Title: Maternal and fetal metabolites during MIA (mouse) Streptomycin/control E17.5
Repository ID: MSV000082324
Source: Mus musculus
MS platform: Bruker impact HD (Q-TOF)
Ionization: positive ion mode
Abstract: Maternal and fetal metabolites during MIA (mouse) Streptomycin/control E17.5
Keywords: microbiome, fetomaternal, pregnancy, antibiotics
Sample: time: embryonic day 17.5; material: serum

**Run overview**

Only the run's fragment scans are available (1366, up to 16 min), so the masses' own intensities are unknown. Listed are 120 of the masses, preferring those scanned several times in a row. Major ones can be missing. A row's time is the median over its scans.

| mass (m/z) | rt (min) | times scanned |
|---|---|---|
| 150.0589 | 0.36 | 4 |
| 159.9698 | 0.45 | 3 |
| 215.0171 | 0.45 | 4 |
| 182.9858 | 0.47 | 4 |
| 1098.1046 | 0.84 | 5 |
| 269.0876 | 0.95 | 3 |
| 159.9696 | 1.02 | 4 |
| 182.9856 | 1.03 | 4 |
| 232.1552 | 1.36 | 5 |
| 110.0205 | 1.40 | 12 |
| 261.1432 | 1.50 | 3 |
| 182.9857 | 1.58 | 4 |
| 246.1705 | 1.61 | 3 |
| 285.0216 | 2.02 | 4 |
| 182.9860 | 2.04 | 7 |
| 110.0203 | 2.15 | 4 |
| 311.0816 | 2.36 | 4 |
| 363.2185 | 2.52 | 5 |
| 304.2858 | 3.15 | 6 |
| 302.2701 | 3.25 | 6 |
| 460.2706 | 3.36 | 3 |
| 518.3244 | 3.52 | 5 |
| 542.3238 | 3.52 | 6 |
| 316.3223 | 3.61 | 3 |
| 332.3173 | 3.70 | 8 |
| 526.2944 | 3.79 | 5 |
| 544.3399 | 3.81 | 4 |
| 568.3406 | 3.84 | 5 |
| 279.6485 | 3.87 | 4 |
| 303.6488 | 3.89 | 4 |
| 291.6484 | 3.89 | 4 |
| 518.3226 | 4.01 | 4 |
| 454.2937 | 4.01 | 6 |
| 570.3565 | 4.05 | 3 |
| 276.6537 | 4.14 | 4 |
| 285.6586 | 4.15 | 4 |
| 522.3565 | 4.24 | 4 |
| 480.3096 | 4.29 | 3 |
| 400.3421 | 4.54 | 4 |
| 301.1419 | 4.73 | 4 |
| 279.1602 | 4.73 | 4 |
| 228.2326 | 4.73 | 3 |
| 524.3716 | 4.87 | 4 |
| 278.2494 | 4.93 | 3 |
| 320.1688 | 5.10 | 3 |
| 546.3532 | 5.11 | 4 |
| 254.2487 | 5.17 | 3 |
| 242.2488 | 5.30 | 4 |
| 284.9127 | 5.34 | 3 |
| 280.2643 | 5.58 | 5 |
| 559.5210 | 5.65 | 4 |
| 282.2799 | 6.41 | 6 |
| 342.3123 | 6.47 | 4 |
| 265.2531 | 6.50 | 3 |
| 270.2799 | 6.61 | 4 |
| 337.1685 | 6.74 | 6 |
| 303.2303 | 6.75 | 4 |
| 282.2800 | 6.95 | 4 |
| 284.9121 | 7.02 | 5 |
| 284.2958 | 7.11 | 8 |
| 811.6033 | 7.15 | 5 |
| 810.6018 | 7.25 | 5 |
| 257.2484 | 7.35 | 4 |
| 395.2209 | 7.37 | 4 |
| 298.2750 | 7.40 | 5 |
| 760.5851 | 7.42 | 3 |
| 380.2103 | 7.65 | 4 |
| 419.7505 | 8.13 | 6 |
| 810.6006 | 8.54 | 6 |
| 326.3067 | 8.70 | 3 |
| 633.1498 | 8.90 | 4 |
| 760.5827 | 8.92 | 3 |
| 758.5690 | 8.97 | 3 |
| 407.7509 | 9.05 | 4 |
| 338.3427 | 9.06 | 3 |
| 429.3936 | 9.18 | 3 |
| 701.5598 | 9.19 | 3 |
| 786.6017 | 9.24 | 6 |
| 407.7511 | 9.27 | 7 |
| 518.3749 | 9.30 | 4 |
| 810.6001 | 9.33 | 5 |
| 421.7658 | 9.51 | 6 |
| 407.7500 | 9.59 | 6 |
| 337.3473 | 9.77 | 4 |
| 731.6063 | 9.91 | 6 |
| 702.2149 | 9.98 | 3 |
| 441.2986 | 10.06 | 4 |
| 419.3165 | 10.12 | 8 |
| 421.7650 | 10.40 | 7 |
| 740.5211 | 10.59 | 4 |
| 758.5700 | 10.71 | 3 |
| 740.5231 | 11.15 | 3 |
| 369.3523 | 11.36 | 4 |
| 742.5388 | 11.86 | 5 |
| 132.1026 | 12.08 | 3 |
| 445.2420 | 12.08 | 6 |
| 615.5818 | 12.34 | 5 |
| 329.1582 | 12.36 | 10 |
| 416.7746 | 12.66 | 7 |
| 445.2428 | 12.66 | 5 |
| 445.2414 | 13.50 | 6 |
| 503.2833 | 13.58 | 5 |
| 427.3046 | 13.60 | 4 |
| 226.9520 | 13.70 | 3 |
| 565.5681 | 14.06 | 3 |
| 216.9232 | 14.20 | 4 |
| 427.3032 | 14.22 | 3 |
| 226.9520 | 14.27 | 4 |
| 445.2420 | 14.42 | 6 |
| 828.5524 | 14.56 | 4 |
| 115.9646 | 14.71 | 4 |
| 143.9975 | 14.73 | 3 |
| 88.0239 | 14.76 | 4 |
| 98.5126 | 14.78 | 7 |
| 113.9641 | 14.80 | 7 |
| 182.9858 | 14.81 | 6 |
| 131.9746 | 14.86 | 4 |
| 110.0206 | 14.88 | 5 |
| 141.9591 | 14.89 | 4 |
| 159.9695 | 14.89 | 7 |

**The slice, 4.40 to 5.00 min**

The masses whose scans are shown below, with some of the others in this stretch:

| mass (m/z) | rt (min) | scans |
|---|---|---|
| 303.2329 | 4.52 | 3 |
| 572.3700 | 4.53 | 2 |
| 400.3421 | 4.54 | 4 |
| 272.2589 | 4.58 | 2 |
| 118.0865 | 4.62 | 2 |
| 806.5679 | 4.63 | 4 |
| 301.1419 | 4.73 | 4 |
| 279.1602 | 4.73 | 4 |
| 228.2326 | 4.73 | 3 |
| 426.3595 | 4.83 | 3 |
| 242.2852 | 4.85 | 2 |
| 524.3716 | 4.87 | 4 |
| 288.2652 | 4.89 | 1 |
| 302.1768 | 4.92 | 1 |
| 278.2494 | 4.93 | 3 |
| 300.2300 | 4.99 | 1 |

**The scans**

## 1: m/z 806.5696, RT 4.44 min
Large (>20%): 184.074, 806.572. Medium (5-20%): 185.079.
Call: [M+H]+ of PC 38:6, C46H80NO8P (rule-based lipid annotation).
Peak assignments: 806.572 = C46H81NO8P+ (precursor) | 184.074 = C5H15NO4P+

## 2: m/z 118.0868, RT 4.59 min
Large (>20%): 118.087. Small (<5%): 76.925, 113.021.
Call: Composition C5H12NO2+; not identified further. This scan alone may not settle the call.

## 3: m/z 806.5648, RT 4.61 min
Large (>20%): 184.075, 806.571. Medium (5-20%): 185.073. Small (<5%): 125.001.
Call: Likely the lipid PC 38:6 (C46H80NO8P, [M+H]+). Estimated probability 0.85.
Peak assignments: 806.571 = C46H81NO8P+ (precursor) | 125.001 = C2H6O4P+

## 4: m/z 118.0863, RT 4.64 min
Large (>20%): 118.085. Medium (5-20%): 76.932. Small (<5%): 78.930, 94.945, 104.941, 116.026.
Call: Composition C5H12NO2+; not identified further.

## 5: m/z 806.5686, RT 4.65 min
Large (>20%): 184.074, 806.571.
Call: PC 38:6, C46H80NO8P, [M+H]+; phosphatidylcholine by its class-specific fragments.
Peak assignments: 806.571 = C46H81NO8P+ (precursor) | 184.074 = C5H15NO4P+

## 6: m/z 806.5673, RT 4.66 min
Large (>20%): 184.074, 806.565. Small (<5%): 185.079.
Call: PC 38:6, C46H80NO8P, [M+H]+; phosphatidylcholine by its class-specific fragments.
Peak assignments: 806.565 = C46H81NO8P+ (precursor) | 184.074 = C5H15NO4P+

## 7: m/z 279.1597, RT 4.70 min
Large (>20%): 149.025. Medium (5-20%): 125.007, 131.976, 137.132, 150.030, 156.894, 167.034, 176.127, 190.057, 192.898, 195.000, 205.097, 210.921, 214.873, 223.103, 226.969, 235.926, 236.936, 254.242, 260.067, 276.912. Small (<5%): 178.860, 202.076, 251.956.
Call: Ion C16H23O4+, likely [M+H]+ of C16H22O4; structure open. Some main peaks are unassigned, so the spectrum may be mixed.

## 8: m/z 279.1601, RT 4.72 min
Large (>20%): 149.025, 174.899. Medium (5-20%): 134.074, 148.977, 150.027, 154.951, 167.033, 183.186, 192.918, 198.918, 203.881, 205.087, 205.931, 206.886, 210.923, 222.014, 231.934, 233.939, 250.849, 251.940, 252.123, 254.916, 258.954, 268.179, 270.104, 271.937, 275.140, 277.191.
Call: Ion C16H23O4+, likely [M+H]+ of C16H22O4; structure open. Some main peaks are unassigned, so the spectrum may be mixed.

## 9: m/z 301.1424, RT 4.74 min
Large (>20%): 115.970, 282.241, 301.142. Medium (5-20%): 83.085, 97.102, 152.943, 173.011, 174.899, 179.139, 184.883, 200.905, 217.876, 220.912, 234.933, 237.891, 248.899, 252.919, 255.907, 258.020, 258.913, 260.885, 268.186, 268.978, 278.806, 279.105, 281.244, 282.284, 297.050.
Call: Appears at about the same time as scan 7, and together they fit one molecule, C16H22O4, as [M+H]+ there and [M+Na]+ here. So this ion is probably C16H22NaO4+.

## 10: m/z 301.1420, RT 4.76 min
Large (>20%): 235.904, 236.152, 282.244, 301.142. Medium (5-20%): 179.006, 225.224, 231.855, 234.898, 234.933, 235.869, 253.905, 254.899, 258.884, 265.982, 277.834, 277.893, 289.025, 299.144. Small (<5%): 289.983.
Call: Comes out with scan 7, and together they fit one molecule, C16H22O4, as [M+H]+ there and [M+Na]+ here. That would make the ion C16H22NaO4+.

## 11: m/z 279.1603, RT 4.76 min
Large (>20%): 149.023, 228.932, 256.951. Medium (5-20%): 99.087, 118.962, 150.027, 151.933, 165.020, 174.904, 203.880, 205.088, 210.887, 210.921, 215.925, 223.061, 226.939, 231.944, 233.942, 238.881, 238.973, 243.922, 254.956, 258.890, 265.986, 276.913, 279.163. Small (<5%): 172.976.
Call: Tentatively Dibutyl phthalate, CCCCOC(=O)c1ccccc1C(=O)OCCCC or a related isomer (C16H22O4, [M+H]+). Some main peaks are unassigned, so the spectrum may be mixed.

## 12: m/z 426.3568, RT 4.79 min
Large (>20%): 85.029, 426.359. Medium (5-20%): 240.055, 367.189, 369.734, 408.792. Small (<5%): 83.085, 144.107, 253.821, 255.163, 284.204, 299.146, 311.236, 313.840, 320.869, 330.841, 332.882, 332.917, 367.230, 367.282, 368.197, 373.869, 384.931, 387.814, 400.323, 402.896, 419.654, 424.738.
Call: Composition C25H48NO4+; not identified further. This scan alone may not settle the call.

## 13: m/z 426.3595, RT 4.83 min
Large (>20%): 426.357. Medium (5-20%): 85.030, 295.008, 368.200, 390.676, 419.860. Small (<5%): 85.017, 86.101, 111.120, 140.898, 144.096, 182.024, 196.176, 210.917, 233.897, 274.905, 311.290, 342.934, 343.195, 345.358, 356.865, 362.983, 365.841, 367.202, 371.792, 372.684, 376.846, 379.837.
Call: Ion formula probably C25H48NO4+. This scan alone may not settle the call.

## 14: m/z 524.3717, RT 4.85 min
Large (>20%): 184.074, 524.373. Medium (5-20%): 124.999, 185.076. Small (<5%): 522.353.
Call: [M+H]+ of LPC 18:0, C26H54NO7P (rule-based lipid annotation).
Peak assignments: 524.373 = C26H55NO7P+ (precursor) | 184.074 = C5H15NO4P+ | 124.999 = C2H6O4P+

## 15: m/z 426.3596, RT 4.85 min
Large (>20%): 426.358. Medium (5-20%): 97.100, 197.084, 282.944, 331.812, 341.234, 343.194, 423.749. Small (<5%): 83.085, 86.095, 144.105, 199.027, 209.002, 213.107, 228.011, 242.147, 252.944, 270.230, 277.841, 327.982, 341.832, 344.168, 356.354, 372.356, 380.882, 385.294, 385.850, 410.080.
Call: Ion formula probably C25H48NO4+. This scan alone may not settle the call.

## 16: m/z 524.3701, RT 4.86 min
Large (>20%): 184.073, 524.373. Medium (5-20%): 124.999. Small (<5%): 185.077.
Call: Composition C26H55NO7P+; not identified further. Estimated probability 1.00. Class: Glycerophospholipids.
Peak assignments: 524.373 = C26H55NO7P+ (precursor) | 184.073 = C5H15NO4P+ | 124.999 = C2H6O4P+

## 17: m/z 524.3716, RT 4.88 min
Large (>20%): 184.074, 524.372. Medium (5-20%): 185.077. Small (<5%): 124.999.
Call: Composition C26H55NO7P+; not identified further. Estimated probability 1.00.
Peak assignments: 524.372 = C26H55NO7P+ (precursor) | 184.074 = C5H15NO4P+ | 124.999 = C2H6O4P+

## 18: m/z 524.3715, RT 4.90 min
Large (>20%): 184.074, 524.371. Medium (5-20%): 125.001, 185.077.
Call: Composition C26H55NO7P+; not identified further. Estimated probability 1.00.
Peak assignments: 524.371 = C26H55NO7P+ (precursor) | 184.074 = C5H15NO4P+ | 125.001 = C2H6O4P+

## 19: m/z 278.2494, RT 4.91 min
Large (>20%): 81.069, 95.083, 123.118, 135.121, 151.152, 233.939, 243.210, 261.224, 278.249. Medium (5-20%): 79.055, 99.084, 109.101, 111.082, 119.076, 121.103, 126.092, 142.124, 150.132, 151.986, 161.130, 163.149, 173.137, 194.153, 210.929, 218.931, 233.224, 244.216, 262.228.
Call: Tentatively the lipid FA 18:3 amide (C18H31NO, [M+H]+). Estimated probability 0.64.
Peak assignments: 278.249 = C18H32NO+ (precursor) | 261.224 = C18H29O+ loss of NH3 | 243.210 = C18H27+ loss of H2O + NH3 | 194.153 = C12H20NO+ loss of C6H12 | 163.149 = C12H19+ loss of C6H13NO | 142.124 = C8H16NO+ loss of C10H16 | 126.092 = C7H12NO+ loss of C11H20 | 123.118 = C9H15+ loss of C9H17NO | 111.082 = C7H11O+ loss of C11H21N | 109.101 = C8H13+ loss of C10H19NO | 81.069 = C6H9+ loss of C12H23NO | 79.055 = C6H7+ loss of C12H25NO

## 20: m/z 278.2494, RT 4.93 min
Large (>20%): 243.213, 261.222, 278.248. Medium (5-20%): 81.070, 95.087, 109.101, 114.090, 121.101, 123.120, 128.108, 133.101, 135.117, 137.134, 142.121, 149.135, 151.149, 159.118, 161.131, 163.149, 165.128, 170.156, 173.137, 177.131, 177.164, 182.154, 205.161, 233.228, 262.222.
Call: Tentatively the lipid FA 18:3 amide (C18H31NO, [M+H]+). Estimated probability 0.57.
Peak assignments: 278.248 = C18H32NO+ (precursor) | 261.222 = C18H29O+ loss of NH3 | 243.213 = C18H27+ loss of H2O + NH3 | 233.228 = C17H29+ loss of CH3NO | 205.161 = C14H21O+ loss of C4H11N | 182.154 = C11H20NO+ loss of C7H12 | 177.164 = C13H21+ loss of C5H11NO | 165.128 = C11H17O+ loss of C7H15N | 163.149 = C12H19+ loss of C6H13NO | 151.149 = C11H19+ loss of C7H13NO | 135.117 = C10H15+ loss of C8H17NO | 133.101 = C10H13+ loss of C8H19NO | 128.108 = C7H14NO+ loss of C11H18 | 121.101 = C9H13+ loss of C9H19NO | 114.090 = C6H12NO+ loss of C12H20 | 109.101 = C8H13+ loss of C10H19NO | 95.087 = C7H11+ loss of C11H21NO | 81.070 = C6H9+ loss of C12H23NO

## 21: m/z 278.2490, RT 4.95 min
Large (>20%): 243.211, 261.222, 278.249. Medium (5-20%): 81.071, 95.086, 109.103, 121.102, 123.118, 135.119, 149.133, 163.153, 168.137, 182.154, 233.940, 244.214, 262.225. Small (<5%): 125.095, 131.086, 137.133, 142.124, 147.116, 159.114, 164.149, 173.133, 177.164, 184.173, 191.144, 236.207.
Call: Tentatively the lipid FA 18:3 amide (C18H31NO, [M+H]+). Estimated probability 0.56.
Peak assignments: 278.249 = C18H32NO+ (precursor) | 261.222 = C18H29O+ loss of NH3 | 243.211 = C18H27+ loss of H2O + NH3 | 191.144 = C13H19O+ loss of C5H13N | 182.154 = C11H20NO+ loss of C7H12 | 177.164 = C13H21+ loss of C5H11NO | 149.133 = C11H17+ loss of C7H15NO | 137.133 = C10H17+ loss of C8H15NO | 131.086 = C10H11+ | 123.118 = C9H15+ loss of C9H17NO | 121.102 = C9H13+ loss of C9H19NO | 109.103 = C8H13+ loss of C10H19NO | 95.086 = C7H11+ loss of C11H21NO | 81.071 = C6H9+ loss of C12H23NO

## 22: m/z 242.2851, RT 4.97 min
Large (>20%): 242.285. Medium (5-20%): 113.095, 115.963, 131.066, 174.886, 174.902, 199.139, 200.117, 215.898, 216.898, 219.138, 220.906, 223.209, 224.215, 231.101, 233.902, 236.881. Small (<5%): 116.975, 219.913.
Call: Ion formula probably C16H36N+.

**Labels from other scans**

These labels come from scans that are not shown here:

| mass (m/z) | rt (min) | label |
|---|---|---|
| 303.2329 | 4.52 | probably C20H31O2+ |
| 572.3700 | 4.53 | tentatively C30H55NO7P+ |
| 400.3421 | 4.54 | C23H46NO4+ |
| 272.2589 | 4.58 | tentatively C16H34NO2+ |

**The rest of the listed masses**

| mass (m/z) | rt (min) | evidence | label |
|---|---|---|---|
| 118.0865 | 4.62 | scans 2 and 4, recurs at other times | probably C5H12NO2+ (perhaps background, or a peak's tail) |
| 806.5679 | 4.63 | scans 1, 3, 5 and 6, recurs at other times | PC 38:6, C46H80NO8P [M+H]+ (perhaps background, or a peak's tail) |
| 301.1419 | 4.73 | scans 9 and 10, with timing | probably [M+Na]+ of the molecule that gives 279.1602 (tentatively Dibutyl phthalate or an isomer), usually a lab contaminant |
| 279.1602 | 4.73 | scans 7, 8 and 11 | tentatively Dibutyl phthalate or an isomer, C16H22O4 [M+H]+ (the spectrum may be mixed), usually a lab contaminant |
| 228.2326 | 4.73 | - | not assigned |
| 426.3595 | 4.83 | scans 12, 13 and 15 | probably C25H48NO4+ |
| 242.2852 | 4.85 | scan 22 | tentatively C16H36N+ |
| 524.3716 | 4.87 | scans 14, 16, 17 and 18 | LPC 18:0, C26H54NO7P [M+H]+ |
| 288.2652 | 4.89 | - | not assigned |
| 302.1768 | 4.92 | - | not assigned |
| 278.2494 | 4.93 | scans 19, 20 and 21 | tentatively FA 18:3 amide, C18H31NO [M+H]+ |
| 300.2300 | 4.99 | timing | probably [M+Na]+ of the molecule that gives 278.2494 (tentatively FA 18:3 amide) |

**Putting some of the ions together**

- At 4.73 min, 2 masses probably come from one molecule, tentatively Dibutyl phthalate or an isomer (C16H22O4), usually a lab contaminant: 279.1602 [M+H]+ and 301.1419 [M+Na]+.
- At 4.93 min, 2 masses probably come from one molecule, tentatively FA 18:3 amide (C18H31NO): 278.2494 [M+H]+ and 300.2300 [M+Na]+.